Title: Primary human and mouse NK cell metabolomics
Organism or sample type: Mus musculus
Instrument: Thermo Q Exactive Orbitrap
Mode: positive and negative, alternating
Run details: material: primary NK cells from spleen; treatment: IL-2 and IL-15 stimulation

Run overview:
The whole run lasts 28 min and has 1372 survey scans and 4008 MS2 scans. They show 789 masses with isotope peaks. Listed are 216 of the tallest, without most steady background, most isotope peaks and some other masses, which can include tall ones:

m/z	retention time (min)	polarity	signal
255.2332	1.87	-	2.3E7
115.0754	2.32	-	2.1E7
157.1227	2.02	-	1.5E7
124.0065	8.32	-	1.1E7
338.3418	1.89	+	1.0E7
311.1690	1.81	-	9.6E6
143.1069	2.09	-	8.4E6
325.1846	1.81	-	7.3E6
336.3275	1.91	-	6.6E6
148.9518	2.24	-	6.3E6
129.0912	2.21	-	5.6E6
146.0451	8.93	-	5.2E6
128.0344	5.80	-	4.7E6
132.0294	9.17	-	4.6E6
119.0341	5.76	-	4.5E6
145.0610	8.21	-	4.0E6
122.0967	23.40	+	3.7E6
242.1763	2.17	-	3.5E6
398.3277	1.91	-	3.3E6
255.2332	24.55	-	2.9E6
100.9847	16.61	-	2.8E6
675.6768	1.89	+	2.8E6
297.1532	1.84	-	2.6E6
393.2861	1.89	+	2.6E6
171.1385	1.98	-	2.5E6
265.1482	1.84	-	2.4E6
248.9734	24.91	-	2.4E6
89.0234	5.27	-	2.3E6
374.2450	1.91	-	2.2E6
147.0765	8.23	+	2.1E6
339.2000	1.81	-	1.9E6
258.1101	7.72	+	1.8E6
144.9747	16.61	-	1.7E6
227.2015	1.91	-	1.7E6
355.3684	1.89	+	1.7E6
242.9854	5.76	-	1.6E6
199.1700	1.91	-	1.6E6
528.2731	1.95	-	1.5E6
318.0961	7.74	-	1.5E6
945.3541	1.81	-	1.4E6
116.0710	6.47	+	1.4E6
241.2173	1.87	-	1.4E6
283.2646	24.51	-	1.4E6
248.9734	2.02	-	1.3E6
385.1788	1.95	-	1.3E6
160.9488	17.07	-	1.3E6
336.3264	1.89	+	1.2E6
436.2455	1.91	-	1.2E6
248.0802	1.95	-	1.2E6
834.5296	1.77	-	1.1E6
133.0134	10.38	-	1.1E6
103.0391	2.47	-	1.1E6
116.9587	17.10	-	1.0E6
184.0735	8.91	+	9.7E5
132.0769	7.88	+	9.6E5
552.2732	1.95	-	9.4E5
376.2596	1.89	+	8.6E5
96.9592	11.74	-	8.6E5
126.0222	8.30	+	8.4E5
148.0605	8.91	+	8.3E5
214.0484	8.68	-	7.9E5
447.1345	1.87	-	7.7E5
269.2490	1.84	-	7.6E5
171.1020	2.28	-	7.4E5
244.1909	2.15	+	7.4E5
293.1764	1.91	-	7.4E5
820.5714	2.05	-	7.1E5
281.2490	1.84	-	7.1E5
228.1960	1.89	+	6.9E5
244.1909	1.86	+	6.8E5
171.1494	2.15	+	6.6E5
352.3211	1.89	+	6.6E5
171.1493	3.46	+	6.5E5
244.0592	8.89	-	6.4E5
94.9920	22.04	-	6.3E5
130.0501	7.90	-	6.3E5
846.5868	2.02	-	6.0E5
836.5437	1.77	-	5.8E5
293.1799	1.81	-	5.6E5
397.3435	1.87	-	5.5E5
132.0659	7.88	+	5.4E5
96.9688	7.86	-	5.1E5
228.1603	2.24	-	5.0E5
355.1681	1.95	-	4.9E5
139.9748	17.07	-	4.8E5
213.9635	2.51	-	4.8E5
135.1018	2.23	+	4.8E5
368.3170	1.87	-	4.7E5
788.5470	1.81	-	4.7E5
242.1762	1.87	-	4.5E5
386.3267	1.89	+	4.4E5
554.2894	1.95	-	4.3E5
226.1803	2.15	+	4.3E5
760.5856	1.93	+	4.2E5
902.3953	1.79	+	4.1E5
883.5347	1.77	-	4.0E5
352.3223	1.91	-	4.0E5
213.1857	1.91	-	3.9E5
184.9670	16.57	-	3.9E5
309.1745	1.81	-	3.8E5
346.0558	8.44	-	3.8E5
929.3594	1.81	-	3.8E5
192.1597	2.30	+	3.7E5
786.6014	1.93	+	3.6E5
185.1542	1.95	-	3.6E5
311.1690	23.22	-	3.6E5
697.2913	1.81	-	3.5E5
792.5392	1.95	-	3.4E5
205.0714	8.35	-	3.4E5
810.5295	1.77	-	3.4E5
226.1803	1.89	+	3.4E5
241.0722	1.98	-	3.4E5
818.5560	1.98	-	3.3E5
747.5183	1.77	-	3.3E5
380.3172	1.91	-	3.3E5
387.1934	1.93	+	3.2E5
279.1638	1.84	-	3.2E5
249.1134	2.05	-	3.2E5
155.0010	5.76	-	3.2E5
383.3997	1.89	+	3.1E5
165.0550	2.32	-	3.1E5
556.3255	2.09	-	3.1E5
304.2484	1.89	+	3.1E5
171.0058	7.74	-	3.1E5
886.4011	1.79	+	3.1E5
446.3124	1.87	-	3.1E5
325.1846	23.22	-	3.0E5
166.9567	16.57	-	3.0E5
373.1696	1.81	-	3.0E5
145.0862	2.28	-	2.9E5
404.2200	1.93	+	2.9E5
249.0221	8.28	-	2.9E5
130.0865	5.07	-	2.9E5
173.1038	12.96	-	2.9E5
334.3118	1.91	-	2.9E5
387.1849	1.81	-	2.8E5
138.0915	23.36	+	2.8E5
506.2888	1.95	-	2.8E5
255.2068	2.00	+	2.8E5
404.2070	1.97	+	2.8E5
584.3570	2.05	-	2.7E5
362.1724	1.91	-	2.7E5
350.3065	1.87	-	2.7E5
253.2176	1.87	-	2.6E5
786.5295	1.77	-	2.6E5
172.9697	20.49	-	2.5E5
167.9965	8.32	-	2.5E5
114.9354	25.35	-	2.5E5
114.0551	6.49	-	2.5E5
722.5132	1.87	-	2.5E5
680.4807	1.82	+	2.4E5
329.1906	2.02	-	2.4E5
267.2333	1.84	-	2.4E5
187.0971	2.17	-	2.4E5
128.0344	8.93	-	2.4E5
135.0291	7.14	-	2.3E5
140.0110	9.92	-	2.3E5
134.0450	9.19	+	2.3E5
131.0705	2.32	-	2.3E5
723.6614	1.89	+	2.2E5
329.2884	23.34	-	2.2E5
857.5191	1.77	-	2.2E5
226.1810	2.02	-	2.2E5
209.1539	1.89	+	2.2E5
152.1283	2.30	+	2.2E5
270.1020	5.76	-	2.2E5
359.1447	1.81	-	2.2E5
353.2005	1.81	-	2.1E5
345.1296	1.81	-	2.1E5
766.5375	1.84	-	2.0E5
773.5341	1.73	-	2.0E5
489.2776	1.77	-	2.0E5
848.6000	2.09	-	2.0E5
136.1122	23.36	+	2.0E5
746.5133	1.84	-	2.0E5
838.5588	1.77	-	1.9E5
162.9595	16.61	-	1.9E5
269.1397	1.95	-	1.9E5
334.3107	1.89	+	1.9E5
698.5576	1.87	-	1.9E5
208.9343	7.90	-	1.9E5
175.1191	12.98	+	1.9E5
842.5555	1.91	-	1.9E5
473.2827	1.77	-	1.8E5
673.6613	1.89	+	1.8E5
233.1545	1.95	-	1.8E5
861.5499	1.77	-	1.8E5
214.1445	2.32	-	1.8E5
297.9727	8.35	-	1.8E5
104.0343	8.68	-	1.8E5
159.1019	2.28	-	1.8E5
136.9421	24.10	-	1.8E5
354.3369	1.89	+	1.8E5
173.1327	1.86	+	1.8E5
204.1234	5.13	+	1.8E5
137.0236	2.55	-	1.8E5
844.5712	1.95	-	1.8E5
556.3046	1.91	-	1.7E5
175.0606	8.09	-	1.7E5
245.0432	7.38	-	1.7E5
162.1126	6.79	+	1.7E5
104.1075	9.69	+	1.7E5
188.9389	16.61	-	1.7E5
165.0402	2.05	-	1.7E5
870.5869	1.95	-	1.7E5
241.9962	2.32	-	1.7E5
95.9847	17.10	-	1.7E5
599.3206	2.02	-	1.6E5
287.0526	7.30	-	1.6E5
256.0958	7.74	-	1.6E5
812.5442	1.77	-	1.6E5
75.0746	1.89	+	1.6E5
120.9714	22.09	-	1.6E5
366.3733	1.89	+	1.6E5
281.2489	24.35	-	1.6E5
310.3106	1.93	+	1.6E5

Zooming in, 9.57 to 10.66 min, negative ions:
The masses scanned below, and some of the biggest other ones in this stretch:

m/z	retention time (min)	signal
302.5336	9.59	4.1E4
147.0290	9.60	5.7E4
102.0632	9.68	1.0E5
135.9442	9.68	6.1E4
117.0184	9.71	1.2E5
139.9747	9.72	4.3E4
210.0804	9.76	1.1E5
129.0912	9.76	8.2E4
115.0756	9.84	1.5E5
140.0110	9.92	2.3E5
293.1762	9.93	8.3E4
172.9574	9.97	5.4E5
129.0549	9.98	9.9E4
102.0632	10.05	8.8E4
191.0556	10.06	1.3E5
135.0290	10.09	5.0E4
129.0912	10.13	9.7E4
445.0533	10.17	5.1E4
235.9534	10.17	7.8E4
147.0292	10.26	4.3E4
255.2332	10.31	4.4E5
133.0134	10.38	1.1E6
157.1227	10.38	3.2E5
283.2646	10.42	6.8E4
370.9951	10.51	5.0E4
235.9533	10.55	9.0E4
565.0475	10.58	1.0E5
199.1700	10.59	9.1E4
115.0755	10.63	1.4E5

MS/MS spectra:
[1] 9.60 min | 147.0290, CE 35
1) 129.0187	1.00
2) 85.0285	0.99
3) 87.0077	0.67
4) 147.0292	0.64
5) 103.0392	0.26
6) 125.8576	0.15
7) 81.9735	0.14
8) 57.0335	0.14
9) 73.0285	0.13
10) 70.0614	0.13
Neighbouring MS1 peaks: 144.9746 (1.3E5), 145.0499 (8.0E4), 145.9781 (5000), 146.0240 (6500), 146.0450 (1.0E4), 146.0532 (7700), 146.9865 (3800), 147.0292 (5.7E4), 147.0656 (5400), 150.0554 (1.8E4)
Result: Composition C5H7O5-; not identified further. Estimated probability 1.00. Class: Fatty Acyls.
Fragment ions:
  57.0335: C3H5O-
  73.0285: C3H5O2-
  85.0285: C4H5O2-
  87.0077: C3H3O3-
  103.0392: C4H7O3-
  129.0187: C5H5O4-
  147.0292: C5H7O5- (precursor)

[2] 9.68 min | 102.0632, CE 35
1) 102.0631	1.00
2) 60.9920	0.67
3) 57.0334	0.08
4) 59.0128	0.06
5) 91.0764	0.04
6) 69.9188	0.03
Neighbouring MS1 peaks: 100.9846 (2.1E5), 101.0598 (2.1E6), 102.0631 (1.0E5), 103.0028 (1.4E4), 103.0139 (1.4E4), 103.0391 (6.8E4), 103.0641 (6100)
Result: No formula scored well. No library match.

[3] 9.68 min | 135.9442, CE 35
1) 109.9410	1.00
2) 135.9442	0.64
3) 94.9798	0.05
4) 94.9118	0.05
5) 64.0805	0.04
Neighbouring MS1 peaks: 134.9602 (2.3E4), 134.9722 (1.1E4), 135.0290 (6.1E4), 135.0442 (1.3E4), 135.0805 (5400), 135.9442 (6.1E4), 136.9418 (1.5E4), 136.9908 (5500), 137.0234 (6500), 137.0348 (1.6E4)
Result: Reads as inorganic or metal-containing ion. Estimated probability 0.65.

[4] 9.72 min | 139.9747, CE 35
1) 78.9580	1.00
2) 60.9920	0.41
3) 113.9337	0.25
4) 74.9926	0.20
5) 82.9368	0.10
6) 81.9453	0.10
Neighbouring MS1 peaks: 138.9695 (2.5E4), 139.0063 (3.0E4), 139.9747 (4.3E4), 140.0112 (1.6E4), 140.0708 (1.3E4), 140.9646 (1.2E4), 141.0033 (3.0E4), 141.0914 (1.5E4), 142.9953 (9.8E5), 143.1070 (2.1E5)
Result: Tentatively Carbamoyl phosphate, NC(=O)OP(=O)(O)O (CH4NO5P, [M-H]-).

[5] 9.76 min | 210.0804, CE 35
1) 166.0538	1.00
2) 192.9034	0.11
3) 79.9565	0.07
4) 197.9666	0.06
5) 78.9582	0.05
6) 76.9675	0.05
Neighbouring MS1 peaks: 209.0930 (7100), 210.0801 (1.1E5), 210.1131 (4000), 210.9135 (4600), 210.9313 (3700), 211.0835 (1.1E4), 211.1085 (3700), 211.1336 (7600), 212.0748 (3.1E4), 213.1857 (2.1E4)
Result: Formula candidates: C7H16NO4S- 0.45. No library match.

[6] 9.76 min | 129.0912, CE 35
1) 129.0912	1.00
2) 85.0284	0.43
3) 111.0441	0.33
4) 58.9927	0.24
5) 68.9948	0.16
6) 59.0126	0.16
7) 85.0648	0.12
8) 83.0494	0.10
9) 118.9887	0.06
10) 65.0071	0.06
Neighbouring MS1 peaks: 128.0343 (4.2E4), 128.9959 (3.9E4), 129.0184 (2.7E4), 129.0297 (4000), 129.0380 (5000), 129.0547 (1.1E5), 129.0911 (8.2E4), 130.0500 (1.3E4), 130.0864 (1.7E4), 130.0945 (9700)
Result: Ion C7H13O2-, likely [M-H]- of C7H14O2; structure open. The spectrum may be mixed.

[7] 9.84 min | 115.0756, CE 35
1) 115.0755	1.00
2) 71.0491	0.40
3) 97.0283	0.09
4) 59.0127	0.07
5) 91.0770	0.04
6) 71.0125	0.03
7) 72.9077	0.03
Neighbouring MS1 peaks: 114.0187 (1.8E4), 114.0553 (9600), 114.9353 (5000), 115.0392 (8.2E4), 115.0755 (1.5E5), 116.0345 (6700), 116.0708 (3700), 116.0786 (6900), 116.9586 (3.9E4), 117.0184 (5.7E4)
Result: Mass differences fit C4H8 to 59.0127. Formula candidates: C6H11O2- 0.65. Top candidate: [M-H]- of C6H12O2. Under C6H11O2-: peaks explained: 71.0491 C4H7O-, 71.0125 C3H3O2-, 59.0127 C2H3O2-. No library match.

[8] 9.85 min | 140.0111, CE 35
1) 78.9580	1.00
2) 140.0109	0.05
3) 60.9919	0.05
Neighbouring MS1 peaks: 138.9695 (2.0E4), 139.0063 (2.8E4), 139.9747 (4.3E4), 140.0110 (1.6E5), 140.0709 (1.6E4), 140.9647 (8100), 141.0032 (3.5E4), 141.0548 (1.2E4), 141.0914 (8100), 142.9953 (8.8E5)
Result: Likely Ethanolamine phosphate, NCCOP(=O)(O)O (C2H8NO4P, [M-H]-). A better scan would help confirm this. Estimated probability 0.79.
Ranked candidates for C2H8NO4P [M-H]-:
  Ethanolamine phosphate, NCCOP(=O)(O)O: 0.79
  something else: 0.21
Fragment ions:
  78.9580: O3P- metaphosphate
  140.0109: C2H7NO4P- (precursor)

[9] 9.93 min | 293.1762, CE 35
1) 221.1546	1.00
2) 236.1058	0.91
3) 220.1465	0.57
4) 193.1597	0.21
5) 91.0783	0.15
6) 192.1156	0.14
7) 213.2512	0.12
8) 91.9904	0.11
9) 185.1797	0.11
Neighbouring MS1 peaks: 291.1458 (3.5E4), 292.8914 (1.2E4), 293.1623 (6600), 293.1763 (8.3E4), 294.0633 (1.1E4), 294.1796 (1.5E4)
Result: Tentatively CC(C)(C)C1=CC(O)(CCC(=O)O)C=C(C(C)(C)C)C1=O or a related isomer (C17H26O4, [M-H]-). Estimated probability 0.50.
Ranked candidates for C17H26O4 [M-H]-:
  CC(C)(C)C1=CC(O)(CCC(=O)O)C=C(C(C)(C)C)C1=O: 0.33
  2-(3,5-ditert-butyl-4-hydroxyphenoxy)propanoic acid, CC(Oc1cc(C(C)(C)C)c(O)c(C(C)(C)C)c1)C(=O)O: 0.10
  something else: 0.57
Fragment ions:
  91.0783: C4H11O2-
  193.1597: C13H21O-
  221.1546: C14H21O2-

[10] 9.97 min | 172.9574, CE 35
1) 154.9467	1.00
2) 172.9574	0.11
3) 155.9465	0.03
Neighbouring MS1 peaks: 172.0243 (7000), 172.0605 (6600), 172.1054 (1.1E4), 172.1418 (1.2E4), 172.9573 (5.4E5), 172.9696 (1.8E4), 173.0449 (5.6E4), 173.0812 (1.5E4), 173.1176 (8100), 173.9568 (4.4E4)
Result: Mass differences fit H2O to 154.9467. Formula candidates: C5H2ClN2OS- 0.44. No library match.

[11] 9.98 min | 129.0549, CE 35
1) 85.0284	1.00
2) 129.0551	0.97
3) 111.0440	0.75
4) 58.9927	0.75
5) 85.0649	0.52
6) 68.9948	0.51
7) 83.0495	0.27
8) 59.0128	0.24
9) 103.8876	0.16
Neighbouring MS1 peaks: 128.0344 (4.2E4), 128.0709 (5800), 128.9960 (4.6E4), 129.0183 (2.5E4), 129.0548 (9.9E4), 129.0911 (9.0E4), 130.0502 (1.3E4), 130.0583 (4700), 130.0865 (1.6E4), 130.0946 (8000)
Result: Tentative composition C6H9O3-. Estimated probability 0.77. The spectrum may be mixed.
Fragment ions:
  59.0128: C2H3O2-
  83.0495: C5H7O-
  85.0284: C4H5O2-
  85.0649: C5H9O-
  111.0440: C6H7O2-
  129.0551: C6H9O3- (precursor)

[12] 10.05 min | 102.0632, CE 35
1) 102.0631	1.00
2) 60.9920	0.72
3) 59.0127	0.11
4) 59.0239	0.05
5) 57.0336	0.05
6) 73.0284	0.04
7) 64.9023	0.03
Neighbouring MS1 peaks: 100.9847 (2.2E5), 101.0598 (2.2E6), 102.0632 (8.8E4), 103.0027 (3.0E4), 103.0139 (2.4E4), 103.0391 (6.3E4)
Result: No formula scored well. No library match.

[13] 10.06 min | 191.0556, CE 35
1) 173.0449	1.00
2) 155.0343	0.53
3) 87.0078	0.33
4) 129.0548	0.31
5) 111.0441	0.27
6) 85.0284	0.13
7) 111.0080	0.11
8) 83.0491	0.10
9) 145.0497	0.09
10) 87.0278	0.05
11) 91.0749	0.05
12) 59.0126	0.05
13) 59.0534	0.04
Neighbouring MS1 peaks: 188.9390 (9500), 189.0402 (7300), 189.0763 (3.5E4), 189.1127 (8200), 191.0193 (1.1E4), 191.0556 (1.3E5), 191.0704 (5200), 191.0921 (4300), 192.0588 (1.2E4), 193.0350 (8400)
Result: Tentative composition C7H11O6-. Estimated probability 0.72.
Fragment ions:
  59.0126: C2H3O2-
  83.0491: C5H7O-
  85.0284: C4H5O2-
  87.0078: C3H3O3-
  111.0080: C5H3O3-
  111.0441: C6H7O2-
  129.0548: C6H9O3-
  145.0497: C6H9O4-
  155.0343: C7H7O4-
  173.0449: C7H9O5-

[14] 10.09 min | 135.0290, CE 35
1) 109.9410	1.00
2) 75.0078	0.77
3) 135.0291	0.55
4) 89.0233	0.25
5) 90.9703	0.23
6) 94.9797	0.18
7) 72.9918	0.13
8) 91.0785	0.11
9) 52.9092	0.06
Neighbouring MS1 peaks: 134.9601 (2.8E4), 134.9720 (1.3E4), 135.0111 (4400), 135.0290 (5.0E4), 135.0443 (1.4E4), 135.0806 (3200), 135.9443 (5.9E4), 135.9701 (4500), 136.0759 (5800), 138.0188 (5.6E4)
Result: Mass differences fit C2H4O2 to 75.0078. Small ions: 89.0233 C3H5O3-, 75.0078 C2H3O3-, 72.9918 C2HO3-. No formula scored well. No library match. The spectrum may be mixed.

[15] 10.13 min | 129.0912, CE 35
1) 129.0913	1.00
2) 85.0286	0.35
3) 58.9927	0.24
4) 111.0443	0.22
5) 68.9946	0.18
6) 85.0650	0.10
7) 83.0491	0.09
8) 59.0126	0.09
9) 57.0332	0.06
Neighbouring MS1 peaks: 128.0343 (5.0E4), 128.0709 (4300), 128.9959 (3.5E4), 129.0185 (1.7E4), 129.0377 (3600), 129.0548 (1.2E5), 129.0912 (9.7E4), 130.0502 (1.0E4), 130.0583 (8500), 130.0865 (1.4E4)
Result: Ion C7H13O2-, likely [M-H]- of C7H14O2; structure open. Estimated probability 0.99. Class: Fatty Acyls.
Ranked candidates for C7H14O2 [M-H]-:
  5-methylhexanoic acid, CC(C)CCCC(=O)O: 0.19
  CCC(C)CCC(=O)O: 0.13
  Heptanoate, CCCCCCC(=O)O: 0.07
  CCCC(C)CC(=O)O: 0.03
  3,4-dimethyl valeric acid, CC(C)C(C)CC(=O)O: 0.03
  something else: 0.55
Fragment ions:
  57.0332: C3H5O-
  59.0126: C2H3O2-
  83.0491: C5H7O-
  85.0286: C4H5O2-
  85.0650: C5H9O-
  129.0913: C7H13O2- (precursor)

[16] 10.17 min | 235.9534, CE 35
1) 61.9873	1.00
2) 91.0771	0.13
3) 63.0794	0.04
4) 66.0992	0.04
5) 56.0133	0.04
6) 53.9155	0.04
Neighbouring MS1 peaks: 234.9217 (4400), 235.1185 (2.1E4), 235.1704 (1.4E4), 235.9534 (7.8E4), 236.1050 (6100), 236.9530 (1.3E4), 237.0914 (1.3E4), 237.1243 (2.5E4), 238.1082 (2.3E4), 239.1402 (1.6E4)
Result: Formula candidates: C7H4Cl2NO4- 0.34. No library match.

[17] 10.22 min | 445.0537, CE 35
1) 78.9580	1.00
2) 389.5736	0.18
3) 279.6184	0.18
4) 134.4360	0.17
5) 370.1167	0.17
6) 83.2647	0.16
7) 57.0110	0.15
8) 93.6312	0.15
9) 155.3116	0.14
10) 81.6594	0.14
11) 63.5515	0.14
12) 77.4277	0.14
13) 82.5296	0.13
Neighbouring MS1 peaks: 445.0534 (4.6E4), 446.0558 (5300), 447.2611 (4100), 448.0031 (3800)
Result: Tentatively Cdp-ethanolamine, NCCOP(=O)(O)OP(=O)(O)OCC1OC(n2ccc(N)nc2=O)C(O)C1O or a related isomer (C11H20N4O11P2, [M-H]-). Much of the strong signal is not assigned to this ion.

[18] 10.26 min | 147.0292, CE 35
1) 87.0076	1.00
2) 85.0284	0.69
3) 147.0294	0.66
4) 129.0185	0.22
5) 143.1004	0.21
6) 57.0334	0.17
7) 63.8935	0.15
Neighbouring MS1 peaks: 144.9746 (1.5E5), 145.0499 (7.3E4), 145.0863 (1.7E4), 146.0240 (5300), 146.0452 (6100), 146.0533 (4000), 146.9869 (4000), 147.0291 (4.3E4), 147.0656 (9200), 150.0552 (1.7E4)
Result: Composition C5H7O5-; not identified further. Estimated probability 1.00.
Fragment ions:
  57.0334: C3H5O-
  85.0284: C4H5O2-
  87.0076: C3H3O3-
  129.0185: C5H5O4-
  147.0294: C5H7O5- (precursor)

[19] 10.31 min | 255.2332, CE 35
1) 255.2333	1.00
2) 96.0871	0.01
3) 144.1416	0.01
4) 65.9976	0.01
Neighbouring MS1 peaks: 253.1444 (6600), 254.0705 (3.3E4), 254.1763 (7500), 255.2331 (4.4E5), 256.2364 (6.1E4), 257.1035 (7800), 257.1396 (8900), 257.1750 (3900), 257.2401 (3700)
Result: Tentative composition C16H31O2-.

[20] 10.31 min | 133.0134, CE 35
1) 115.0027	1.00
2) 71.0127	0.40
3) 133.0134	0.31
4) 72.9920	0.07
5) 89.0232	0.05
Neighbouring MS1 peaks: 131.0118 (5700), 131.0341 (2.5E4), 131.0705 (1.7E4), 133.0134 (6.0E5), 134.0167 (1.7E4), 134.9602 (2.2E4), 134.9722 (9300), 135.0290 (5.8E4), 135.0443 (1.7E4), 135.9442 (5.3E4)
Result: [M-H]-, C4H6O5, O=C(O)CC(O)C(=O)O, Malic acid [level 2]. (Hydroxy acids and derivatives).
Fragment ions:
  71.0127: C3H3O2-
  72.9920: C2HO3-
  89.0232: C3H5O3-
  115.0027: C4H3O4-
  133.0134: C4H5O5- (precursor)

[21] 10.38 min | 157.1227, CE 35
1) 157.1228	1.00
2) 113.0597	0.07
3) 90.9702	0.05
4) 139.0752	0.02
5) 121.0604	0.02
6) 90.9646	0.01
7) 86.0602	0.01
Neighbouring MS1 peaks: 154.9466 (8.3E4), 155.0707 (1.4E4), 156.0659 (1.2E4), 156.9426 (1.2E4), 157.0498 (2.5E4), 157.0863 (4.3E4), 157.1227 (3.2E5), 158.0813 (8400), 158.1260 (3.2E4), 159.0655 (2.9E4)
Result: Tentative composition C9H17O2-. A better scan would help confirm this.

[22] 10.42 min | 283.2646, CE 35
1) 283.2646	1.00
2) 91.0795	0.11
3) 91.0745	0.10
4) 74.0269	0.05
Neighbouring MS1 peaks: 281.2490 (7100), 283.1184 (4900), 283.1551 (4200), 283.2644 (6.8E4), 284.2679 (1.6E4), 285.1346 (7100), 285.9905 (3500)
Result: Tentative composition C18H35O2-.

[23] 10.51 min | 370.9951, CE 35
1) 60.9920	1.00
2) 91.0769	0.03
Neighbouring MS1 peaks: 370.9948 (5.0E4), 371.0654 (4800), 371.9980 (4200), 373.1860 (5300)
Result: Formula candidates: C10H13O11P2- 0.45. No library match.

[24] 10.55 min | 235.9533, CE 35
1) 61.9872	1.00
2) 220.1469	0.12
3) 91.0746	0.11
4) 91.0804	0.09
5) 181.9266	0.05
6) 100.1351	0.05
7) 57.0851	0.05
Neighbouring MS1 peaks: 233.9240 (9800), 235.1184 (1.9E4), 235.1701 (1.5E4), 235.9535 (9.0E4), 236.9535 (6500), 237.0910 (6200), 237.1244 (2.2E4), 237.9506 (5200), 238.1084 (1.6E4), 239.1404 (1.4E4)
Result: Formula candidates: C7H4Cl2NO4- 0.22. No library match.

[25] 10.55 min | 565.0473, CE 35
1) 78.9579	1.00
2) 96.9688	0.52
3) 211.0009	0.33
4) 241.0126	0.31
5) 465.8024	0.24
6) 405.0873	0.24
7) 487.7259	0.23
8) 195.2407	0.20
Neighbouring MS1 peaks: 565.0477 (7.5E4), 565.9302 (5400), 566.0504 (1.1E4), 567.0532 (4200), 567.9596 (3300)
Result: Tentatively Uridine diphosphate glucose, O=c1nc(O)ccn1C1OC(COP(=O)(O)OP(=O)(O)OC2OC(CO)C(O)C(O)C2O)C(O)C1O or a related isomer (C15H24N2O17P2, [M-H]-). Estimated probability 0.53. Class: Pyrimidine nucleotides.
Fragment ions:
  78.9579: O3P-
  96.9688: H2O4P-

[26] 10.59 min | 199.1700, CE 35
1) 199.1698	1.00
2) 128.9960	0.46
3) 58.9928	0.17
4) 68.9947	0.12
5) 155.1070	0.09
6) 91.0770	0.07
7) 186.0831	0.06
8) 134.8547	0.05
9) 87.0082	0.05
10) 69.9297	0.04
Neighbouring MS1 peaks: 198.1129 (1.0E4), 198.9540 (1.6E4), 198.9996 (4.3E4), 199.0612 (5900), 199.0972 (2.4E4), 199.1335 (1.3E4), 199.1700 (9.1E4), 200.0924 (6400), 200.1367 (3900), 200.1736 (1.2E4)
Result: Small ions: 91.0770 C4H11O2-. No formula scored well. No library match. The spectrum may be mixed.

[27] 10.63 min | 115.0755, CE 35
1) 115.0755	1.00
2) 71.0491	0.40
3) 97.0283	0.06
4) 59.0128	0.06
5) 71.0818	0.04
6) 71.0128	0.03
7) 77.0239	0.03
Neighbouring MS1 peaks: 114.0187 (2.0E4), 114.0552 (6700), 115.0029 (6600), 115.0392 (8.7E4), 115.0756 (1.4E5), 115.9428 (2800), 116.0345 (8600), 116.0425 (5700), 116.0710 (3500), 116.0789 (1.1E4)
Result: Mass differences fit C4H8 to 59.0128. Formula candidates: C6H11O2- 0.61. Top candidate: [M-H]- of C6H12O2. Under C6H11O2-: fragments: 71.0491 C4H7O-, 71.0128 C3H3O2-, 59.0128 C2H3O2-. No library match.

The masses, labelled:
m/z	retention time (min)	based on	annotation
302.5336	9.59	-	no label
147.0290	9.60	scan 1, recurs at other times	C5H7O5- (perhaps background, or a peak's tail)
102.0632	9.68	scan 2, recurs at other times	no label (perhaps background, or a peak's tail)
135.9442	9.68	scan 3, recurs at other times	probably an inorganic or metal-containing ion (perhaps background, or a peak's tail)
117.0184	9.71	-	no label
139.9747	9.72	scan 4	tentatively Carbamoyl phosphate, CH4NO5P [M-H]-
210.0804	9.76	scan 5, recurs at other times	no label (perhaps background, or a peak's tail)
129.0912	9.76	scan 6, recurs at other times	probably C7H14O2 [M-H]- (the spectrum may be mixed) (perhaps background, or a peak's tail)
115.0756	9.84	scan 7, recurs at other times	no label (perhaps background, or a peak's tail)
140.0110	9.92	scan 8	likely Ethanolamine phosphate, C2H8NO4P [M-H]-
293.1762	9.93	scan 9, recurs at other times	tentatively CC(C)(C)C1=CC(O)(CCC(=O)O)C=C(C(C)(C)C)C1=O or an isomer, C17H26O4 [M-H]-, usually a lab contaminant (perhaps background, or a peak's tail)
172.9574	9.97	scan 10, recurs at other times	no label (perhaps background, or a peak's tail)
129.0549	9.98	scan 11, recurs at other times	tentatively C6H9O3- (the spectrum may be mixed) (perhaps background, or a peak's tail)
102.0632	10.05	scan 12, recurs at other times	no label (perhaps background, or a peak's tail)
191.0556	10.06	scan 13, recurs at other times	tentatively C7H11O6- (perhaps background, or a peak's tail)
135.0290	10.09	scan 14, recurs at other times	no label (perhaps background, or a peak's tail)
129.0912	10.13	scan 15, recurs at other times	probably C7H14O2 [M-H]- (perhaps background, or a peak's tail)
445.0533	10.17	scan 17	tentatively Cdp-ethanolamine or an isomer, C11H20N4O11P2 [M-H]- (the spectrum may be mixed)
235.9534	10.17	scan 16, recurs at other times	no label (perhaps background, or a peak's tail)
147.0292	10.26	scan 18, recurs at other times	C5H7O5- (perhaps background, or a peak's tail)
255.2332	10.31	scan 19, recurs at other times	tentatively C16H31O2- (perhaps background, or a peak's tail)
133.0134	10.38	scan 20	putatively Malic acid, C4H6O5 [M-H]-
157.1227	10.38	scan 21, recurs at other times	tentatively C9H17O2- (perhaps background, or a peak's tail)
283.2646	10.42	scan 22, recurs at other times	tentatively C18H35O2- (perhaps background, or a peak's tail)
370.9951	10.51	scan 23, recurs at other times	no label (perhaps background, or a peak's tail)
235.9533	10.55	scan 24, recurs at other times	no label (perhaps background, or a peak's tail)
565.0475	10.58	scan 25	tentatively Uridine diphosphate glucose or an isomer, C15H24N2O17P2 [M-H]-
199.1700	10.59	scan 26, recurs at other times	no label (perhaps background, or a peak's tail)
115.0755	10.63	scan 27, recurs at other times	no label (perhaps background, or a peak's tail)